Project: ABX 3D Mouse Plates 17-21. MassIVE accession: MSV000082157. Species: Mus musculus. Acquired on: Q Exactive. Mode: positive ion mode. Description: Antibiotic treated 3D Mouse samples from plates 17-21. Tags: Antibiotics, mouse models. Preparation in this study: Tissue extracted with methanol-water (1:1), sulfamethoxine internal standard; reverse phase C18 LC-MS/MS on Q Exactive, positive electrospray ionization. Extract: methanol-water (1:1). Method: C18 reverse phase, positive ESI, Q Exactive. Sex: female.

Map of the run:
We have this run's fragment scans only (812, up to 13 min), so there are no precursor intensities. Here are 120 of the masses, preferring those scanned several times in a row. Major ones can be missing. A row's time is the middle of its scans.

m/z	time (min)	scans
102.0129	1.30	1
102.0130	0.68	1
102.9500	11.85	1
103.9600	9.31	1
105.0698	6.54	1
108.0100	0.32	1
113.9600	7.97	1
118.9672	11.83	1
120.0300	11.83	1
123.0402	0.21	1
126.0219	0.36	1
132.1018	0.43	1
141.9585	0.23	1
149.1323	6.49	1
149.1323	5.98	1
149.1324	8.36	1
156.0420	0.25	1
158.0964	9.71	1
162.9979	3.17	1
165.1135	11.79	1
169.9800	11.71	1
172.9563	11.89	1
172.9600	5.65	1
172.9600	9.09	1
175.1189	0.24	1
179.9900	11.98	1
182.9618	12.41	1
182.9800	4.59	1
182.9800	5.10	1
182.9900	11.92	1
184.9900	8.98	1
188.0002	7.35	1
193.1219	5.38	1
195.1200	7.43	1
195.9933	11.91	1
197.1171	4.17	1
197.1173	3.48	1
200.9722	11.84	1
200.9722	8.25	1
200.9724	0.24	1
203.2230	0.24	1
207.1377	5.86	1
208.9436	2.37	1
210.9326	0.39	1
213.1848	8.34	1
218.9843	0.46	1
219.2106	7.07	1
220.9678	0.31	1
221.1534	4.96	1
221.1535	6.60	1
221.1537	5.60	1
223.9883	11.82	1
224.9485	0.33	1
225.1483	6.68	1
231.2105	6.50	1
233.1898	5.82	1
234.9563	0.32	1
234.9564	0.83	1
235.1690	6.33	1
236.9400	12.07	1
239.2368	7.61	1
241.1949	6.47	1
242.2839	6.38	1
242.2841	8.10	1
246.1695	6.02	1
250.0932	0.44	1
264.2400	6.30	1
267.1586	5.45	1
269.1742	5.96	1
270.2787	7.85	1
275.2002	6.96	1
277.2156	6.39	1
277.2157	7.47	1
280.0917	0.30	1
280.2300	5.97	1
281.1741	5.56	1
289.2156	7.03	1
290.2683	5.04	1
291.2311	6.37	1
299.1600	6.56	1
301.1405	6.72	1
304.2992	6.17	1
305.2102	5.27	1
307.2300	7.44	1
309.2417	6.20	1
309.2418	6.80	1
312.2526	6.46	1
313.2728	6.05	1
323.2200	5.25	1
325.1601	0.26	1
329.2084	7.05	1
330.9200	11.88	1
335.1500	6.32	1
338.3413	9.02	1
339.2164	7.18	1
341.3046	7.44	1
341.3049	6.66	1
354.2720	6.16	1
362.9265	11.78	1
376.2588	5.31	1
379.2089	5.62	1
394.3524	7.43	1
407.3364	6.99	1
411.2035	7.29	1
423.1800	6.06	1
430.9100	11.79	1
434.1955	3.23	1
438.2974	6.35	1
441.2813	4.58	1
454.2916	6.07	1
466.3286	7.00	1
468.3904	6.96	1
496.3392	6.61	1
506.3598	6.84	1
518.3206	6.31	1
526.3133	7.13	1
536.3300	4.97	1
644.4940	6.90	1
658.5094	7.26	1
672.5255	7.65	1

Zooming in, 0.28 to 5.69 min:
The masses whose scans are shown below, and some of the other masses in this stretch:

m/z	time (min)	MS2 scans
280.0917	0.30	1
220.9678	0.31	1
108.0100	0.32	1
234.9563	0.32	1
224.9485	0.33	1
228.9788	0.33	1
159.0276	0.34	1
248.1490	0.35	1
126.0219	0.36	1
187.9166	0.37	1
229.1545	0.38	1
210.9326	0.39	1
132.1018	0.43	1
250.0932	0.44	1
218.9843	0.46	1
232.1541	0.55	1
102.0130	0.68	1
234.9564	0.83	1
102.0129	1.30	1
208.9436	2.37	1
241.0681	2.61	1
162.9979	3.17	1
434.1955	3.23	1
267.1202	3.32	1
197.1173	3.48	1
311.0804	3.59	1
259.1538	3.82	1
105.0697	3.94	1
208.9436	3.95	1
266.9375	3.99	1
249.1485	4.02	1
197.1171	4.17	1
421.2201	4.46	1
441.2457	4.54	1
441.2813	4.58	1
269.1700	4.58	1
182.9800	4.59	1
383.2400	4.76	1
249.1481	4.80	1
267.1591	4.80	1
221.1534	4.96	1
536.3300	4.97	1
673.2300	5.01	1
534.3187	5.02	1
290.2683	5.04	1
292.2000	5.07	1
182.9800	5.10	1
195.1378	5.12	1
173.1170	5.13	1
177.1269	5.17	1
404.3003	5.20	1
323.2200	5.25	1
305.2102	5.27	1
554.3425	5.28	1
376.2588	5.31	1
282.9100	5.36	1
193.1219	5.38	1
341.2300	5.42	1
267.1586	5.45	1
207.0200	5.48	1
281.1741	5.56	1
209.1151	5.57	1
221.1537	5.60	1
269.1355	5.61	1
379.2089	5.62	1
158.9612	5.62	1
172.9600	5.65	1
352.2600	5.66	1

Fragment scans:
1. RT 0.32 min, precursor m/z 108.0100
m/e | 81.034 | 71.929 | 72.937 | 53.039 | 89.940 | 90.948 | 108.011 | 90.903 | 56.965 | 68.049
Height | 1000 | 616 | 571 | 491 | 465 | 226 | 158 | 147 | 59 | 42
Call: Unassigned.

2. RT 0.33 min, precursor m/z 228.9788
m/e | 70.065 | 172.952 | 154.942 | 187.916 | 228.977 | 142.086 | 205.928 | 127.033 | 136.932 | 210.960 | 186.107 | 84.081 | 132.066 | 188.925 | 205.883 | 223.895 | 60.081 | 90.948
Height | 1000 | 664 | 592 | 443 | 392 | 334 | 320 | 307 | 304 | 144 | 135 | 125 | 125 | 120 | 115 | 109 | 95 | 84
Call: Reads as inorganic or metal-containing ion. Confidence 0.80.

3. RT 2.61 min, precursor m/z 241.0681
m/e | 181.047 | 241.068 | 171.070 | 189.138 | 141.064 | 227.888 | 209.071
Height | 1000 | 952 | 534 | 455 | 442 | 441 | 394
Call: [M+Na]+ of C9H14O6; best candidate, uncertain: triacetin, CC(=O)OCC(COC(C)=O)OC(C)=O.

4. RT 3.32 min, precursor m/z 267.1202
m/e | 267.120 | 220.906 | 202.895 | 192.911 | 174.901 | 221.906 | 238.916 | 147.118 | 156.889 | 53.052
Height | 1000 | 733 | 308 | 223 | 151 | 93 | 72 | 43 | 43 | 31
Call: Reads as inorganic or metal-containing ion. Confidence 0.80.

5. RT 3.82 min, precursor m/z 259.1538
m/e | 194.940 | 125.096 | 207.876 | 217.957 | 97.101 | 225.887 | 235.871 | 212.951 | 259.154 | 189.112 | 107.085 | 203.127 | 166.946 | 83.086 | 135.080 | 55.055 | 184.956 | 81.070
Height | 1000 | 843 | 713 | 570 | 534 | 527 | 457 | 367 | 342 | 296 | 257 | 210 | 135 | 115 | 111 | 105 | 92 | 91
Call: The ion is C13H23O5+. This scan alone may not settle the call. Much of the strong signal is not assigned to this ion.

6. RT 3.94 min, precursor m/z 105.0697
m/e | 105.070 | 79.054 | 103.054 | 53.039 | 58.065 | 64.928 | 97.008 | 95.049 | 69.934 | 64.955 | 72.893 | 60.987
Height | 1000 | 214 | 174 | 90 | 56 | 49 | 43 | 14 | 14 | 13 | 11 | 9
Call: The ion is C8H9+.

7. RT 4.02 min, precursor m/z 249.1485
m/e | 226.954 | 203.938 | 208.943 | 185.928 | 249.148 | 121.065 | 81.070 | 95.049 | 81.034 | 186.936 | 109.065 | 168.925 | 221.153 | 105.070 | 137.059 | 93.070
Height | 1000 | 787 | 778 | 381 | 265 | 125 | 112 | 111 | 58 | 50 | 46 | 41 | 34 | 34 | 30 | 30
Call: Best ion formula, uncertain: C15H21O3+. This scan alone may not settle the call. Much of the strong signal is not assigned to this ion.

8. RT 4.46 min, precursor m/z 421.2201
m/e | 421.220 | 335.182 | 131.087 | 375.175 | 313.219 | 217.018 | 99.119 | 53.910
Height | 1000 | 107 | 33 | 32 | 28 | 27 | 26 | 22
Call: Best ion formula, uncertain: C21H34NaO7+. This scan alone may not settle the call.

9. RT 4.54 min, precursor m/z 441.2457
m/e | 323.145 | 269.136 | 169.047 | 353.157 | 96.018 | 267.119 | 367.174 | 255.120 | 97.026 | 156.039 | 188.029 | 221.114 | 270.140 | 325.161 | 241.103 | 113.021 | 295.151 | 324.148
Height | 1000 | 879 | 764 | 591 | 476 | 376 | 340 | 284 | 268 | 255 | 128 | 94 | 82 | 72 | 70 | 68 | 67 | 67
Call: C21H38NaO8+; most likely C21H38O8 as [M+Na]+. No structure assigned. This scan alone may not settle the call. Confidence 0.72.
Peak formulas, by exact mass: 97.026 = C3H6NaO2+ | 113.021 = C3H6NaO3+ | 169.047 = C6H10NaO4+ | 221.114 = C11H18NaO3+ | 255.120 = C11H20NaO5+ | 267.119 = C12H20NaO5+ | 269.136 = C12H22NaO5+ | 295.151 = C14H24NaO5+ | 323.145 = C15H24NaO6+ | 325.161 = C15H26NaO6+ | 353.157 = C16H26NaO7+ (loss of C5H12O) | 367.174 = C17H28NaO7+ (loss of C4H10O)

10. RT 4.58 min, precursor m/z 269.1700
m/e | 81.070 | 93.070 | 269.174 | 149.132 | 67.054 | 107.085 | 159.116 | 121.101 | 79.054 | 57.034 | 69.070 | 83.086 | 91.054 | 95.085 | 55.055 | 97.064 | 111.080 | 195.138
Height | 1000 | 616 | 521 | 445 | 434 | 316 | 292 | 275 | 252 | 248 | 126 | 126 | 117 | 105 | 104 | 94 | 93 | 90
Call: Fragments with one fitting formula: 149.132 C11H17+, 121.101 C9H13+, 107.085 C8H11+, 95.085 C7H11+, 93.070 C7H9+, 91.054 C7H7+, 83.086 C6H11+, 81.070 C6H9+, 79.054 C6H7+, 69.070 C5H9+, 67.054 C5H7+, 57.034 C3H5O+, 55.055 C4H7+.

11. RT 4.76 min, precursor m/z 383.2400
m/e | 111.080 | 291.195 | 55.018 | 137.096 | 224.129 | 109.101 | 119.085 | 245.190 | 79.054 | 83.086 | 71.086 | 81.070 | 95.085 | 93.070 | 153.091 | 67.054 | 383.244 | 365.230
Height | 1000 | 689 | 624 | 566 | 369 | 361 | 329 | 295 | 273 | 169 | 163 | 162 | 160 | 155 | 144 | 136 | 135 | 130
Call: Losses from the precursor: H2O to 365.230. Fragments with one fitting formula: 153.091 C9H13O2+, 137.096 C9H13O+, 119.085 C9H11+, 111.080 C7H11O+, 109.101 C8H13+, 95.085 C7H11+, 93.070 C7H9+, 83.086 C6H11+, 81.070 C6H9+, 79.054 C6H7+, 71.086 C5H11+, 67.054 C5H7+, 55.018 C3H3O+. Candidate ion formulas, none certain: C19H36NaO6+ 0.24.

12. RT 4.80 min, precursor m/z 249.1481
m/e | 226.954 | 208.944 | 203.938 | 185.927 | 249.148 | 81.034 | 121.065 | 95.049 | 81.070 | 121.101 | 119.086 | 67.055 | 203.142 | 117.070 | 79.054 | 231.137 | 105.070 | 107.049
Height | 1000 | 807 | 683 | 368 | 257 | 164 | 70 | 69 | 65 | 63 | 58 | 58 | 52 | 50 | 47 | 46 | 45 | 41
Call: The ion is C15H21O3+. This scan alone may not settle the call. Much of the strong signal is not assigned to this ion.

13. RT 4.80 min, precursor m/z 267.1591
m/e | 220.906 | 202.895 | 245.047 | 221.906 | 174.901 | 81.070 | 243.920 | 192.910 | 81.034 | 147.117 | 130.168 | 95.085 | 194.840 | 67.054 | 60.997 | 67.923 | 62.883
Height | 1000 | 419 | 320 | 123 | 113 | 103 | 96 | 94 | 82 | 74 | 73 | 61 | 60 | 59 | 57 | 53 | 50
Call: Reads as inorganic or metal-containing ion. Confidence 0.80.

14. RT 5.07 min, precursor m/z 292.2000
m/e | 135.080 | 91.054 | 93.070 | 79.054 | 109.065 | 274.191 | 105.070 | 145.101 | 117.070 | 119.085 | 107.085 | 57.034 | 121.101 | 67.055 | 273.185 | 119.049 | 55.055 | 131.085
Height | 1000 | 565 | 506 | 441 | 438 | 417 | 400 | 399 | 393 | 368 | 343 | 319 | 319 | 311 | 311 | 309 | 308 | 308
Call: Fragments with one fitting formula: 145.101 C11H13+, 135.080 C9H11O+, 131.085 C10H11+, 121.101 C9H13+, 119.085 C9H11+, 117.070 C9H9+, 109.065 C7H9O+, 107.085 C8H11+, 93.070 C7H9+, 91.054 C7H7+, 79.054 C6H7+, 67.055 C5H7+, 57.034 C3H5O+, 55.055 C4H7+. Often a marker: 91.054 (benzyl or tropylium); isomers are possible.

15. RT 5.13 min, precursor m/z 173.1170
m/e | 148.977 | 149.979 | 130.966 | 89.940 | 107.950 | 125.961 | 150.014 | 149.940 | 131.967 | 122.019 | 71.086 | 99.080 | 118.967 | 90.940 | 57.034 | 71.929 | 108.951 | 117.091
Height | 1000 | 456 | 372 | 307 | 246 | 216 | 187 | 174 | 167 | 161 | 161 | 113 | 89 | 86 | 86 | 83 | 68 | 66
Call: The ion is C9H17O3+. This scan alone may not settle the call. Much of the strong signal is not assigned to this ion.

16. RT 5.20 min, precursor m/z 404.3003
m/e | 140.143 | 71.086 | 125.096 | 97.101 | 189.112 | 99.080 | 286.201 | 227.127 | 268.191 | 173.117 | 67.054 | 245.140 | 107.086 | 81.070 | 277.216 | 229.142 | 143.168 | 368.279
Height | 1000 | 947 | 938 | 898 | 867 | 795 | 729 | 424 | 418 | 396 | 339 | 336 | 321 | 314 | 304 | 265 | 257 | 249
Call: Best ion formula, uncertain: C21H42NO6+. Confidence 0.75.
Peak formulas, by exact mass: 67.054 = C5H7+ | 71.086 = C5H11+ | 81.070 = C6H9+ | 97.101 = C7H13+ | 99.080 = C6H11O+ | 107.086 = C8H11+ | 125.096 = C8H13O+ | 140.143 = C9H18N+ | 173.117 = C9H17O3+ | 189.112 = C9H17O4+ | 277.216 = C18H29O2+ | 286.201 = C15H28NO4+ | 368.279 = C21H38NO4+ (loss of 2 H2O)

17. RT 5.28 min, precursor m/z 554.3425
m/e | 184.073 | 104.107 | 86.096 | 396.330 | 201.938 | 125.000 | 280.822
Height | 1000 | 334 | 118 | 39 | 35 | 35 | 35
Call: Tentatively the lipid PC 18:0;O (C26H52NO9P, [M+H]+). Confidence 0.92.
Peak formulas, by exact mass: 86.096 = C5H12N+ | 104.107 = C5H14NO+ | 184.073 = C5H15NO4P+

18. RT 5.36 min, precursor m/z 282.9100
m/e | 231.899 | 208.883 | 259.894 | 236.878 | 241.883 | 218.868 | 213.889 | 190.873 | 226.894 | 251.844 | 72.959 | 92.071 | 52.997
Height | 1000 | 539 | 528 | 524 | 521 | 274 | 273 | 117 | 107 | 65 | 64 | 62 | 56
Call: Reads as inorganic or metal-containing ion. Confidence 0.80.

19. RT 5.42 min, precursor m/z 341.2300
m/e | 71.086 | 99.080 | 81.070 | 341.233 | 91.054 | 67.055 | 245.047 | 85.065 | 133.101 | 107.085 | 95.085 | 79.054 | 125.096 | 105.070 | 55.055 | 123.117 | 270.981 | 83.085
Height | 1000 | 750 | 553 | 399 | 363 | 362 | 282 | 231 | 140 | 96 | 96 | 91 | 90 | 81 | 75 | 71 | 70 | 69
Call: Fragments with one fitting formula: 133.101 C10H13+, 125.096 C8H13O+, 123.117 C9H15+, 107.085 C8H11+, 105.070 C8H9+, 99.080 C6H11O+, 95.085 C7H11+, 91.054 C7H7+, 85.065 C5H9O+, 83.085 C6H11+, 81.070 C6H9+, 79.054 C6H7+, 71.086 C5H11+, 67.055 C5H7+. Often a marker: 91.054 (benzyl or tropylium); isomers are possible. Candidate ion formulas, none certain: C17H34NaO5+ 0.08.

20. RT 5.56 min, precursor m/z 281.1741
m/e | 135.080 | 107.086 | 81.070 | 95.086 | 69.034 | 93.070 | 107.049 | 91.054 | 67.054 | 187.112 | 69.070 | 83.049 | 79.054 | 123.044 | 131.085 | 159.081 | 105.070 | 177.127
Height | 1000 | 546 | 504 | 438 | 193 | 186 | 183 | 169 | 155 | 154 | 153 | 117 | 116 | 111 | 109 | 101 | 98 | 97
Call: Best ion formula, uncertain: C16H25O4+. Confidence 0.71.
Ranked candidates for C16H24O4 [M+H]+: CC1CCCC=CC2CC(O)CC2C(O)C=CC(=O)O1: 0.12 | other: 0.88
Peak formulas, by exact mass: 67.054 = C5H7+ | 69.034 = C4H5O+ | 69.070 = C5H9+ | 79.054 = C6H7+ | 81.070 = C6H9+ | 83.049 = C5H7O+ | 91.054 = C7H7+ | 93.070 = C7H9+ | 95.086 = C7H11+ | 105.070 = C8H9+ | 107.049 = C7H7O+ | 107.086 = C8H11+ | 123.044 = C7H7O2+ | 131.085 = C10H11+ | 135.080 = C9H11O+ | 177.127 = C12H17O+ | 187.112 = C13H15O+

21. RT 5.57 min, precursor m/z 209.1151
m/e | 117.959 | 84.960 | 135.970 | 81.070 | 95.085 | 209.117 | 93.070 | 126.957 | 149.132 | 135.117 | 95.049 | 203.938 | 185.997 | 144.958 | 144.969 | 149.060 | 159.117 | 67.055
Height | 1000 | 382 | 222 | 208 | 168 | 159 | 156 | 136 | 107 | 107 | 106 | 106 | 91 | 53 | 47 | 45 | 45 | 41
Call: Fragments with one fitting formula: 149.132 C11H17+, 135.117 C10H15+, 95.085 C7H11+, 81.070 C6H9+.

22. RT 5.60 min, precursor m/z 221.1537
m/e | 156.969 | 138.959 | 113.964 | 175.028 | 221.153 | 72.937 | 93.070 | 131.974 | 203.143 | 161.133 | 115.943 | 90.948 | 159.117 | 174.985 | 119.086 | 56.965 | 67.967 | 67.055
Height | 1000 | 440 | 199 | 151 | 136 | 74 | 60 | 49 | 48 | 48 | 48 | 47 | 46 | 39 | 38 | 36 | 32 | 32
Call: Best ion formula, uncertain: C14H21O2+. Much of the strong signal is not assigned to this ion.

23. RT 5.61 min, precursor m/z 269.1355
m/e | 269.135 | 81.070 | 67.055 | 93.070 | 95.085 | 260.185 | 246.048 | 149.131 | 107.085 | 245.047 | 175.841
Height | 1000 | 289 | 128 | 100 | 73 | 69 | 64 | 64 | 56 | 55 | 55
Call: Best ion formula, uncertain: C12H22NaO5+. Another ion of the same compound would help confirm this. Confidence 0.85.
Peak formulas, by exact mass: 67.055 = C5H7+ | 81.070 = C6H9+ | 93.070 = C7H9+ | 95.085 = C7H11+ | 107.085 = C8H11+ | 149.131 = C11H17+ | 269.135 = precursor

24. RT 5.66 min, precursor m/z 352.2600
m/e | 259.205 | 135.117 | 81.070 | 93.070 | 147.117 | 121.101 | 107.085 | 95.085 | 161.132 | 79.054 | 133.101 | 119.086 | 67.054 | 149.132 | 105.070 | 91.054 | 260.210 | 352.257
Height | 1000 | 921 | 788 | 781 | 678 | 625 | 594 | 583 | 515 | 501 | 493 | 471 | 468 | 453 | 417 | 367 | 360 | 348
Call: Fragments with one fitting formula: 161.132 C12H17+, 149.132 C11H17+, 147.117 C11H15+, 135.117 C10H15+, 133.101 C10H13+, 121.101 C9H13+, 119.086 C9H11+, 107.085 C8H11+, 105.070 C8H9+, 95.085 C7H11+, 93.070 C7H9+, 91.054 C7H7+, 81.070 C6H9+, 79.054 C6H7+, 67.054 C5H7+. Often a marker: 91.054 (benzyl or tropylium); isomers are possible. Candidate ion formulas, none certain: C19H34N3O3+ 0.12.

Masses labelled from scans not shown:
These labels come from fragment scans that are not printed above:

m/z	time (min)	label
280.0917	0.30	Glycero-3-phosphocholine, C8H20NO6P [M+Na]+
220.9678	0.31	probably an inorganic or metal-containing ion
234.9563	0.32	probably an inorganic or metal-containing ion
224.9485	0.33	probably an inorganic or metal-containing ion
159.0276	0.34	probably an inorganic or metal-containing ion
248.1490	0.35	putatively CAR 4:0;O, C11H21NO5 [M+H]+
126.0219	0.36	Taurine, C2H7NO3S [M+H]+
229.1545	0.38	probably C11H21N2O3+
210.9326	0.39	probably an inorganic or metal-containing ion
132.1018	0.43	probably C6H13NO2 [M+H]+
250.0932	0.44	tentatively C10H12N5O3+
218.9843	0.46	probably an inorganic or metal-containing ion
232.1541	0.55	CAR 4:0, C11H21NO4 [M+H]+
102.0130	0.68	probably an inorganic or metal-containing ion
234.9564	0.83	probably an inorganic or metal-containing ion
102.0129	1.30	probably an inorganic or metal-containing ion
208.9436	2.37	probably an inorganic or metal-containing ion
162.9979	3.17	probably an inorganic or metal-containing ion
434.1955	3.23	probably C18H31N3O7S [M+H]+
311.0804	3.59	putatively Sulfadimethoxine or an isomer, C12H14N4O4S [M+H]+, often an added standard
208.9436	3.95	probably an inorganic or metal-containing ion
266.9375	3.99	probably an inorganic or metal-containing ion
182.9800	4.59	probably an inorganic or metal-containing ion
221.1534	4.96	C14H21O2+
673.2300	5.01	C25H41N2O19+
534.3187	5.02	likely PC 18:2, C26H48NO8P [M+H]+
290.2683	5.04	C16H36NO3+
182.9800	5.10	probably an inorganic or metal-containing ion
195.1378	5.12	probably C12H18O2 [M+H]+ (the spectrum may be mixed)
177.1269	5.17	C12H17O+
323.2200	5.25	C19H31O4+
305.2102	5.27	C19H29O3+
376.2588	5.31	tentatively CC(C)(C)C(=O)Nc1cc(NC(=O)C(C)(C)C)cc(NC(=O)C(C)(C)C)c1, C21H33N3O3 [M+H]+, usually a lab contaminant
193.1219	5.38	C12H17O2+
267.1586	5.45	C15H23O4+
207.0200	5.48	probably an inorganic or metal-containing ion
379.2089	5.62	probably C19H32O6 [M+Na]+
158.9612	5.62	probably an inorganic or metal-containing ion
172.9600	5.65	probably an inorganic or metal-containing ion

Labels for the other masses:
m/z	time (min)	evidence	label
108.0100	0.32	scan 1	no label
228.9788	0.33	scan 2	probably an inorganic or metal-containing ion
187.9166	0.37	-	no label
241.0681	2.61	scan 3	tentatively triacetin, C9H14O6 [M+Na]+
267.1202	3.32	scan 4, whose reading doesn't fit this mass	no label
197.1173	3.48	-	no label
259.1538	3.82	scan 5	probably C13H23O5+ (the spectrum may be mixed)
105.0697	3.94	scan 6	probably C8H9+
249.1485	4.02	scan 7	tentatively C15H21O3+ (the spectrum may be mixed)
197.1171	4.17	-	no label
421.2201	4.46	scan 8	tentatively C21H34NaO7+
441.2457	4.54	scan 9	probably C21H38O8 [M+Na]+
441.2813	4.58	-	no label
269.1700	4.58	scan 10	no label
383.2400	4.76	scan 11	no label
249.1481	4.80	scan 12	probably C15H21O3+ (the spectrum may be mixed)
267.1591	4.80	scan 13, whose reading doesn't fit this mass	no label
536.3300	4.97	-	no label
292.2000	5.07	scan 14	no label
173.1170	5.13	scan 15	probably C9H17O3+ (the spectrum may be mixed)
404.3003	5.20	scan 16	tentatively C21H42NO6+
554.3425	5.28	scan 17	tentatively PC 18:0;O, C26H52NO9P [M+H]+
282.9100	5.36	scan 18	probably an inorganic or metal-containing ion
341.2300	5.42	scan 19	no label
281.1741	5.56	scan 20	tentatively C16H25O4+
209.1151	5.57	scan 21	no label
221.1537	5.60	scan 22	tentatively C14H21O2+ (the spectrum may be mixed)
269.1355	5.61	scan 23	tentatively C12H22NaO5+
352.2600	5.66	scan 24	no label